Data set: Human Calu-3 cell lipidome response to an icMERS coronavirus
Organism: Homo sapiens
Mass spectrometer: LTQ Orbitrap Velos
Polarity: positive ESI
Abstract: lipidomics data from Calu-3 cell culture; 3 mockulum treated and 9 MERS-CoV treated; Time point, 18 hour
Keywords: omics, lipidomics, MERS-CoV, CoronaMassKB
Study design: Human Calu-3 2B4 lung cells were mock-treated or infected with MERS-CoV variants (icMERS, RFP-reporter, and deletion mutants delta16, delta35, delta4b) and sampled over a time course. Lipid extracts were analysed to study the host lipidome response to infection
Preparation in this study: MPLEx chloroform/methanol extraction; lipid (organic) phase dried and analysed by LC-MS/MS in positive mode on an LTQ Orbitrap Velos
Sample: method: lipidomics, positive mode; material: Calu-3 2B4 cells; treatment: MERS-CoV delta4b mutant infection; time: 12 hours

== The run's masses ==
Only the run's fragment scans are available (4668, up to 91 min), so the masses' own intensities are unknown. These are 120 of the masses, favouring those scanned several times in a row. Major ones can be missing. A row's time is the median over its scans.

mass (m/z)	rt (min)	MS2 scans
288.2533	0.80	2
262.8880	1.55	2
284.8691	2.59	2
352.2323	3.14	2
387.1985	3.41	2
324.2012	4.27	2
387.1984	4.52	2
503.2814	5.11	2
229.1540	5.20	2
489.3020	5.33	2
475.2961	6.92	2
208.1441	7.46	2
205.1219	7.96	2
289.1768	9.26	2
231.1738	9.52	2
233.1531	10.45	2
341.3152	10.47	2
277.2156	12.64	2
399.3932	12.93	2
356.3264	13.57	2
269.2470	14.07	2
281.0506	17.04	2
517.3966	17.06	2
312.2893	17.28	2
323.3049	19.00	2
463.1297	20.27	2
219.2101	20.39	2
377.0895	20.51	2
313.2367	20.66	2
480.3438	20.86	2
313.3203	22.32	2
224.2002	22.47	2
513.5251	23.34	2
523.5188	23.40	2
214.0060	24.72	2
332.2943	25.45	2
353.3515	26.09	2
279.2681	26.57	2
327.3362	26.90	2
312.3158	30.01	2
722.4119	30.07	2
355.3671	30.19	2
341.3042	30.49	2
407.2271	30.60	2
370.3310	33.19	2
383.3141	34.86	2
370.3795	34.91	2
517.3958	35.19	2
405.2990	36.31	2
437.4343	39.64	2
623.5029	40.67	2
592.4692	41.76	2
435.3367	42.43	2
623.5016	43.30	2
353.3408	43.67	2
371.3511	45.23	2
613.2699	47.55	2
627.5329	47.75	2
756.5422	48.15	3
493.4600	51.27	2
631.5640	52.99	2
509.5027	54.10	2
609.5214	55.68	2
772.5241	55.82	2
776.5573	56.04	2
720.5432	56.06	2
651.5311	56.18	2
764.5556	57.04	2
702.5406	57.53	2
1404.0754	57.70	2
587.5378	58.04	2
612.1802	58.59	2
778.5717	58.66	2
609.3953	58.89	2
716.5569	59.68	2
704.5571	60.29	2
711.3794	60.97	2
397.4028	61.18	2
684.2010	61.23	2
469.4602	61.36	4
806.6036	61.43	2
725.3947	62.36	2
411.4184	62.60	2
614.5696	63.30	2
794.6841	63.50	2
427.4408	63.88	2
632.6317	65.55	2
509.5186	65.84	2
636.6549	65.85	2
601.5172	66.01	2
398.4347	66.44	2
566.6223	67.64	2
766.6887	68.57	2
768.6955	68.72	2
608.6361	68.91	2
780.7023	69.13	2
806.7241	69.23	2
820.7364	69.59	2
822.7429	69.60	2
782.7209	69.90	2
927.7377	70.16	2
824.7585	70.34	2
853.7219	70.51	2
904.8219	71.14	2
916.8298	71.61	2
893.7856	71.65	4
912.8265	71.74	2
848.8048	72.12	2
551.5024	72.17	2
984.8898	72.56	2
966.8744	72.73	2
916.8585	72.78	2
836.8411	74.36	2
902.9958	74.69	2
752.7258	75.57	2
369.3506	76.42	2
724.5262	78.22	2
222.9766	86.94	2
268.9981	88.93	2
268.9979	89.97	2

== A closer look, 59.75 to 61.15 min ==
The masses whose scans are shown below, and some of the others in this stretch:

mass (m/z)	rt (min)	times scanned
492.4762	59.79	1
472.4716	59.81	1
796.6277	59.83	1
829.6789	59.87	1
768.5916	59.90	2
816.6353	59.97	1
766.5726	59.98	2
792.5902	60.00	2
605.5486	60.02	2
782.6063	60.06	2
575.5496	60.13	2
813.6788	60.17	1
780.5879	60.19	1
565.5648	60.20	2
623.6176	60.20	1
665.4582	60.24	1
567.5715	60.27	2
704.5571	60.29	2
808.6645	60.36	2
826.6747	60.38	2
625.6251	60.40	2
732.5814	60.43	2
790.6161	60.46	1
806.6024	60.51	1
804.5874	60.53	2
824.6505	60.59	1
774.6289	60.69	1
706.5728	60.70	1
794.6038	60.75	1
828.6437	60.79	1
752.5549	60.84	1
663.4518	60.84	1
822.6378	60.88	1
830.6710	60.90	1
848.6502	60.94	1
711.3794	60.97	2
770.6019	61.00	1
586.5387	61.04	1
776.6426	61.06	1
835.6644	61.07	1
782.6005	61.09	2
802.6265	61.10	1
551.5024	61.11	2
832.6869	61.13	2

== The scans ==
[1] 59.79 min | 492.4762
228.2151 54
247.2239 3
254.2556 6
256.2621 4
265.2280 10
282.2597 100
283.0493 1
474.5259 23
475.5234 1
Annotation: Composition C32H62NO2+; not identified further. A better scan would help confirm this. Much of the strong signal is not assigned to this ion.

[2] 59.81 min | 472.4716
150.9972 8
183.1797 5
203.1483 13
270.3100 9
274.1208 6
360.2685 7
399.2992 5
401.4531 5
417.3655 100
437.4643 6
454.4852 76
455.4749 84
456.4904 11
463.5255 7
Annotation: Tentative composition C29H62NO3+. A better scan would help confirm this. Much of the strong signal is not assigned to this ion.

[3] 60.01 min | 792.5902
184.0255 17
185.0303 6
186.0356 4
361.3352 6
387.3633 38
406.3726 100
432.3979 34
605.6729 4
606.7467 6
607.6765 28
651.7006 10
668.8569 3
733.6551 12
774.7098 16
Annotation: Tentative composition C46H83NO7P+. Likely class: Glycerophospholipids. A better scan would help confirm this.
Peak formulas, by exact mass:
- 387.3633 C27H47O+

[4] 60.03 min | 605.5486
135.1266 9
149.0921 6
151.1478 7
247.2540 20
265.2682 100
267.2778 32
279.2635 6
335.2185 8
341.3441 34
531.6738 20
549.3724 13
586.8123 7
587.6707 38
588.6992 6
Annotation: Composition C39H73O4+; not identified further. A better scan would help confirm this.

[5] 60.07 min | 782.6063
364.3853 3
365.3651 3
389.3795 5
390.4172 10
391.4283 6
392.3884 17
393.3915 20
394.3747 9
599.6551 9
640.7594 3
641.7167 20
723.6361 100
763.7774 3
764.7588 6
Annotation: Tentative composition C45H85NO7P+. A better scan would help confirm this.

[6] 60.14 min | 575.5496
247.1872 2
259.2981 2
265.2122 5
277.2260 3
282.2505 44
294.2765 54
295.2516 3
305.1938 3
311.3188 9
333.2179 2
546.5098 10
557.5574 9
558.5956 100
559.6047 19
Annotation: Composition C37H71N2O2+; not identified further. A better scan would help confirm this. Much of the strong signal is not assigned to this ion.

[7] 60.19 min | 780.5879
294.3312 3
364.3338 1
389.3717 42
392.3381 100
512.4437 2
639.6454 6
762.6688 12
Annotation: Tentative composition C45H83NO7P+.

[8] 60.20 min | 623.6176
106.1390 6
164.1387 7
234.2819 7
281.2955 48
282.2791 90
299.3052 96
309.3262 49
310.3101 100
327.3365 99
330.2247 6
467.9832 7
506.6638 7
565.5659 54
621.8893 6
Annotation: Tentative composition C38H79N4O2+. A better scan would help confirm this.
Possible structures for C38H78N4O2 [M+H]+ (probability):
- CCCCCCCCCCCCCCCC(=O)NCCNCCNCCNC(=O)CCCCCCCCCCCCCCC 0.27
- none of these 0.73
Peak formulas, by exact mass:
- 164.1387 C6H18N3O2+
- 281.2955 C18H37N2+
- 282.2791 C18H36NO+
- 299.3052 C18H39N2O+
- 309.3262 C20H41N2+
- 310.3101 C20H40NO+
- 327.3365 C20H43N2O+
- 565.5659 C36H73N2O2+ (C2H6N2 lost)

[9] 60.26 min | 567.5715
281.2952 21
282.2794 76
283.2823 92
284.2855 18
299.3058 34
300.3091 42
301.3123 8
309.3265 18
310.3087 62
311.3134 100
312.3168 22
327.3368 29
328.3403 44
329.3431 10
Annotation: Composition C36H73N2O2+; not identified further. What was isolated is the M+2 isotope of that ion.

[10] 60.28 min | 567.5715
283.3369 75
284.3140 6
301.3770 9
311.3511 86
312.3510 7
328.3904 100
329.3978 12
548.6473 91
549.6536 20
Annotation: Tentative composition C36H73N2O2+. What was isolated is the M+2 isotope of that ion.

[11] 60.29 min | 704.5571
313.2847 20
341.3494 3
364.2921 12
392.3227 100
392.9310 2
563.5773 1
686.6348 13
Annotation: Composition C39H79NO7P+; not identified further. A better scan would help confirm this.

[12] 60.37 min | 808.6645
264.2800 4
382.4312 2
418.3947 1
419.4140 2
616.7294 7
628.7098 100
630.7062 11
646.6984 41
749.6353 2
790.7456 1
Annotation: Composition C48H90NO8+; not identified further. A better scan would help confirm this. Much of the strong signal is not assigned to this ion.

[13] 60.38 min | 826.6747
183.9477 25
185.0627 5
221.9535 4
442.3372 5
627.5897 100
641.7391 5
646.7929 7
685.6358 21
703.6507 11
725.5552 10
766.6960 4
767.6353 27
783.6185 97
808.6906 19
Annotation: Tentative composition C48H92NO9+. A better scan would help confirm this.
Peak formulas, by exact mass:
- 627.5897 C39H79O5+
- 725.5552 C42H77O9+
- 767.6353 C46H87O8+ (C2H5NO lost)
- 783.6185 C45H85NO9+•

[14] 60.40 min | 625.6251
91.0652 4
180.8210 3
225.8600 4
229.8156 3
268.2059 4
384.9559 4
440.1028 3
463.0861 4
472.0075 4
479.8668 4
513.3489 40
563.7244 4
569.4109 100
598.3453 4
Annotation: Reads as inorganic or metal-containing ion. A better scan would help confirm this.

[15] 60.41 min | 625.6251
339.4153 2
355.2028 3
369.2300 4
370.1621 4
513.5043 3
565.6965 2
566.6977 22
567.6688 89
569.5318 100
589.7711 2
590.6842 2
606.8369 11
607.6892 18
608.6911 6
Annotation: Reads as inorganic or metal-containing ion.

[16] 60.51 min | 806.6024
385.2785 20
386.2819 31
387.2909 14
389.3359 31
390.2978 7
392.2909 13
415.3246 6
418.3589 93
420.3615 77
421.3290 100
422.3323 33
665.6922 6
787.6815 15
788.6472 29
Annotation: Tentative composition C47H85NO7P+.
Peak formulas, by exact mass:
- 386.2819 C21H41NO3P+
- 392.2909 C20H43NO4P+
- 421.3290 C26H45O4+

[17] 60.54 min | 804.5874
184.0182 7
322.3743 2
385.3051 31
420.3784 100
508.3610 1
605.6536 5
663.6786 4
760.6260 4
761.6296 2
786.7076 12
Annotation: Composition C47H83NO7P+; not identified further. A better scan would help confirm this.

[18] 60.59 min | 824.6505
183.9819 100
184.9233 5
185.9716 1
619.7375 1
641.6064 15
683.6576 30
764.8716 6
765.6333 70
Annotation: Composition C48H91NO7P+; not identified further. A better scan would help confirm this.

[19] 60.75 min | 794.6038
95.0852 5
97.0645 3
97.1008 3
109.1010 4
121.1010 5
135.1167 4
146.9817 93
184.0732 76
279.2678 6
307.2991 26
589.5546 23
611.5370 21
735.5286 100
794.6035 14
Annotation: Tentatively the lipid PC O-36:2 (C44H86NO7P, [M+Na]+).
Peak formulas, by exact mass:
- 95.0852 C7H11+
- 121.1010 C9H13+
- 135.1167 C10H15+
- 146.9817 C2H5NaO4P+
- 279.2678 C19H35O+
- 307.2991 C21H39O+
- 735.5286 C41H77NaO7P+ (C3H9N lost)
- 794.6035 C44H86NNaO7P+ (precursor)

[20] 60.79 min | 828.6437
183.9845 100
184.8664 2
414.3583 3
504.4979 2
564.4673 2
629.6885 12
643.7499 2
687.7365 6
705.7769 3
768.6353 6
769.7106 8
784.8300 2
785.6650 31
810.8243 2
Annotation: Tentative composition C47H91NO8P+. A better scan would help confirm this. Much of the strong signal is not assigned to this ion.

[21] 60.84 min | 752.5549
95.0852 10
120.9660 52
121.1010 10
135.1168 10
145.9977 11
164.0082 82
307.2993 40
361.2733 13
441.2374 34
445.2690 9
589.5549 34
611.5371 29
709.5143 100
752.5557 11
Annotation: Neutral losses: C2H8NO4P to 611.5371. Fragments with one fitting formula: 135.1168 C10H15+, 121.1010 C9H13+, 95.0852 C7H11+. Formula: undetermined. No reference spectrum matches.

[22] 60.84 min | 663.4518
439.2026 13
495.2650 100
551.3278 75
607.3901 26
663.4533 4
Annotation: Likely Tris(2,4-di-tert-butylphenyl)phosphate, CC(C)(C)c1ccc(OP(=O)(Oc2ccc(C(C)(C)C)cc2C(C)(C)C)Oc2ccc(C(C)(C)C)cc2C(C)(C)C)c(C(C)(C)C)c1 or a close isomer (C42H63O4P, [M+H]+). Likely class: Organic phosphoric acids and derivatives.
Possible structures for C42H63O4P [M+H]+ (probability):
- Tris(2,4-di-tert-butylphenyl)phosphate, CC(C)(C)c1ccc(OP(=O)(Oc2ccc(C(C)(C)C)cc2C(C)(C)C)Oc2ccc(C(C)(C)C)cc2C(C)(C)C)c(C(C)(C)C)c1 0.40
- tris(3,5-ditert-butylphenyl) phosphate, CC(C)(C)c1cc(OP(=O)(Oc2cc(C(C)(C)C)cc(C(C)(C)C)c2)Oc2cc(C(C)(C)C)cc(C(C)(C)C)c2)cc(C(C)(C)C)c1 0.04
- none of these 0.56
Peak formulas, by exact mass:
- 439.2026 C26H32O4P+
- 495.2650 C30H40O4P+
- 551.3278 C34H48O4P+
- 607.3901 C38H56O4P+ (C4H8 lost)
- 663.4533 C42H64O4P+ (precursor)

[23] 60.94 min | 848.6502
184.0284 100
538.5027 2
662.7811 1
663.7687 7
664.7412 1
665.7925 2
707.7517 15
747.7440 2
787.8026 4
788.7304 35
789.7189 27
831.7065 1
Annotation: Tentative composition C50H91NO7P+. A better scan would help confirm this.
Peak formulas, by exact mass:
- 184.0284 C8H9O3P+•

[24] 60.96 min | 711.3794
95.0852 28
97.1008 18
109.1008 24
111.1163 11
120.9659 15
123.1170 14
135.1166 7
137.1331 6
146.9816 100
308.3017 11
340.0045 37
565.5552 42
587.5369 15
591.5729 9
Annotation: Fragments with one fitting formula: 135.1166 C10H15+, 123.1170 C9H15+, 111.1163 C8H15+, 109.1008 C8H13+, 97.1008 C7H13+, 95.0852 C7H11+. Formula: undetermined. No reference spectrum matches.

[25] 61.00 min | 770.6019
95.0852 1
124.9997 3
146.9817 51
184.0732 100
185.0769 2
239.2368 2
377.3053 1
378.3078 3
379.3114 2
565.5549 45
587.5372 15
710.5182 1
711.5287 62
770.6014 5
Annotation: Tentative composition C42H86NNaO7P+. Likely class: Glycerophospholipids.
Peak formulas, by exact mass:
- 146.9817 C2H5NaO4P+
- 565.5549 C37H73O3+
- 711.5287 C39H77NaO7P+ (C3H9N lost)
- 770.6014 C42H86NNaO7P+ (precursor)

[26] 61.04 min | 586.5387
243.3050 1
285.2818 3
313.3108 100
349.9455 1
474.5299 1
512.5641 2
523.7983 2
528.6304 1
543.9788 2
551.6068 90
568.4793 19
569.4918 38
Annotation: Tentative composition C35H72NO5+.

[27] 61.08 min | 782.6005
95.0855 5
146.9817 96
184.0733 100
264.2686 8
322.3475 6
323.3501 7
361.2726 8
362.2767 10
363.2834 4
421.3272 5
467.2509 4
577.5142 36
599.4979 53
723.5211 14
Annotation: Tentative composition C45H85NO7P+. A better scan would help confirm this.

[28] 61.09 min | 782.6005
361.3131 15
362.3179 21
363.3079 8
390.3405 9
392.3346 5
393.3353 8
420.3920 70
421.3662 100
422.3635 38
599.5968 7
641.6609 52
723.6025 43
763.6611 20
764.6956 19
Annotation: Tentative composition C45H85NO7P+. Likely class: Glycerophospholipids. A better scan would help confirm this.
Peak formulas, by exact mass:
- 393.3353 C25H45O3+
- 421.3662 C27H49O3+
- 422.3635 C26H48NO3+
- 599.5968 C38H79O4+
- 723.6025 C44H84O5P+ (CHNO2 lost)

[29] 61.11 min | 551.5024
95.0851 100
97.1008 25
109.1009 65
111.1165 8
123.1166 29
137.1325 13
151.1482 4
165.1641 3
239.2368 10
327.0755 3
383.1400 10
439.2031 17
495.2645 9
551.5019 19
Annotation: Composition C35H67O4+; not identified further. Likely class: Glycerolipids.
Peak formulas, by exact mass:
- 95.0851 C7H11+
- 97.1008 C7H13+
- 109.1009 C8H13+
- 111.1165 C8H15+
- 123.1166 C9H15+
- 137.1325 C10H17+
- 151.1482 C11H19+
- 239.2368 C16H31O+
- 551.5019 C35H67O4+ (precursor)

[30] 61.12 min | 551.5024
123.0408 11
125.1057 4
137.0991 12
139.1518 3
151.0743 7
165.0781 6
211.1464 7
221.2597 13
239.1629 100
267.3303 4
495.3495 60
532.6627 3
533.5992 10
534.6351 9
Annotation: Tentative composition C35H67O4+. A better scan would help confirm this.

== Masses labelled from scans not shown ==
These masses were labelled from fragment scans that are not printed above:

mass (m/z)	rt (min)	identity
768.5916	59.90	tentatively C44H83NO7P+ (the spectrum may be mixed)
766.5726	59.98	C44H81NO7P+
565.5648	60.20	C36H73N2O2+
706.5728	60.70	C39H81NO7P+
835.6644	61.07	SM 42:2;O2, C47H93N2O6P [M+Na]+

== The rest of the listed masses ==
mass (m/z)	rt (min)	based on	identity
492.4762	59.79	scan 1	probably C32H62NO2+ (the spectrum may be mixed)
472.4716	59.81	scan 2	tentatively C29H62NO3+ (the spectrum may be mixed)
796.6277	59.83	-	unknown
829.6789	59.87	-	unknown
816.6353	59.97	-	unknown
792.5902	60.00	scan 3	tentatively C46H83NO7P+
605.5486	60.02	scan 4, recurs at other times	probably C39H73O4+ (perhaps background, or a peak's tail)
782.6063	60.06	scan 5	tentatively C45H85NO7P+
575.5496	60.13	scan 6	probably C37H71N2O2+ (the spectrum may be mixed)
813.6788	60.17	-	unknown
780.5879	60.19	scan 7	tentatively C45H83NO7P+
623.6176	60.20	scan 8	tentatively C38H79N4O2+
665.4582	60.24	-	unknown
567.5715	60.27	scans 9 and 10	perhaps an isotope peak of C36H73N2O2+
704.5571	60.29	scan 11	probably C39H79NO7P+
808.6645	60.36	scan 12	probably C48H90NO8+ (the spectrum may be mixed)
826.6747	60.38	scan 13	tentatively C48H92NO9+
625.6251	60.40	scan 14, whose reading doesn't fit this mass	unknown
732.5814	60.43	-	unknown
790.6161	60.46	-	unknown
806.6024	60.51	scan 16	tentatively C47H85NO7P+
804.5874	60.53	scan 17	probably C47H83NO7P+
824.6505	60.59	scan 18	probably C48H91NO7P+
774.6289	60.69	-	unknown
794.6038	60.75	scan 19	tentatively PC O-36:2, C44H86NO7P [M+Na]+
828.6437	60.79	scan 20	tentatively C47H91NO8P+ (the spectrum may be mixed)
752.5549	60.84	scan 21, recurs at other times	unknown (perhaps background, or a peak's tail)
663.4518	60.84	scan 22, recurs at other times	likely Tris(2,4-di-tert-butylphenyl)phosphate or an isomer, C42H63O4P [M+H]+, usually a lab contaminant (perhaps background, or a peak's tail)
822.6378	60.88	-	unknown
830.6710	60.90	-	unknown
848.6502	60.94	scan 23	tentatively C50H91NO7P+
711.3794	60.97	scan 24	unknown
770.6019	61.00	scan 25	tentatively C42H86NNaO7P+
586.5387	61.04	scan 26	tentatively C35H72NO5+
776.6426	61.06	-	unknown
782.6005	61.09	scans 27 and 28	tentatively C45H85NO7P+
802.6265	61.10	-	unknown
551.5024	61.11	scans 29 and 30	C35H67O4+
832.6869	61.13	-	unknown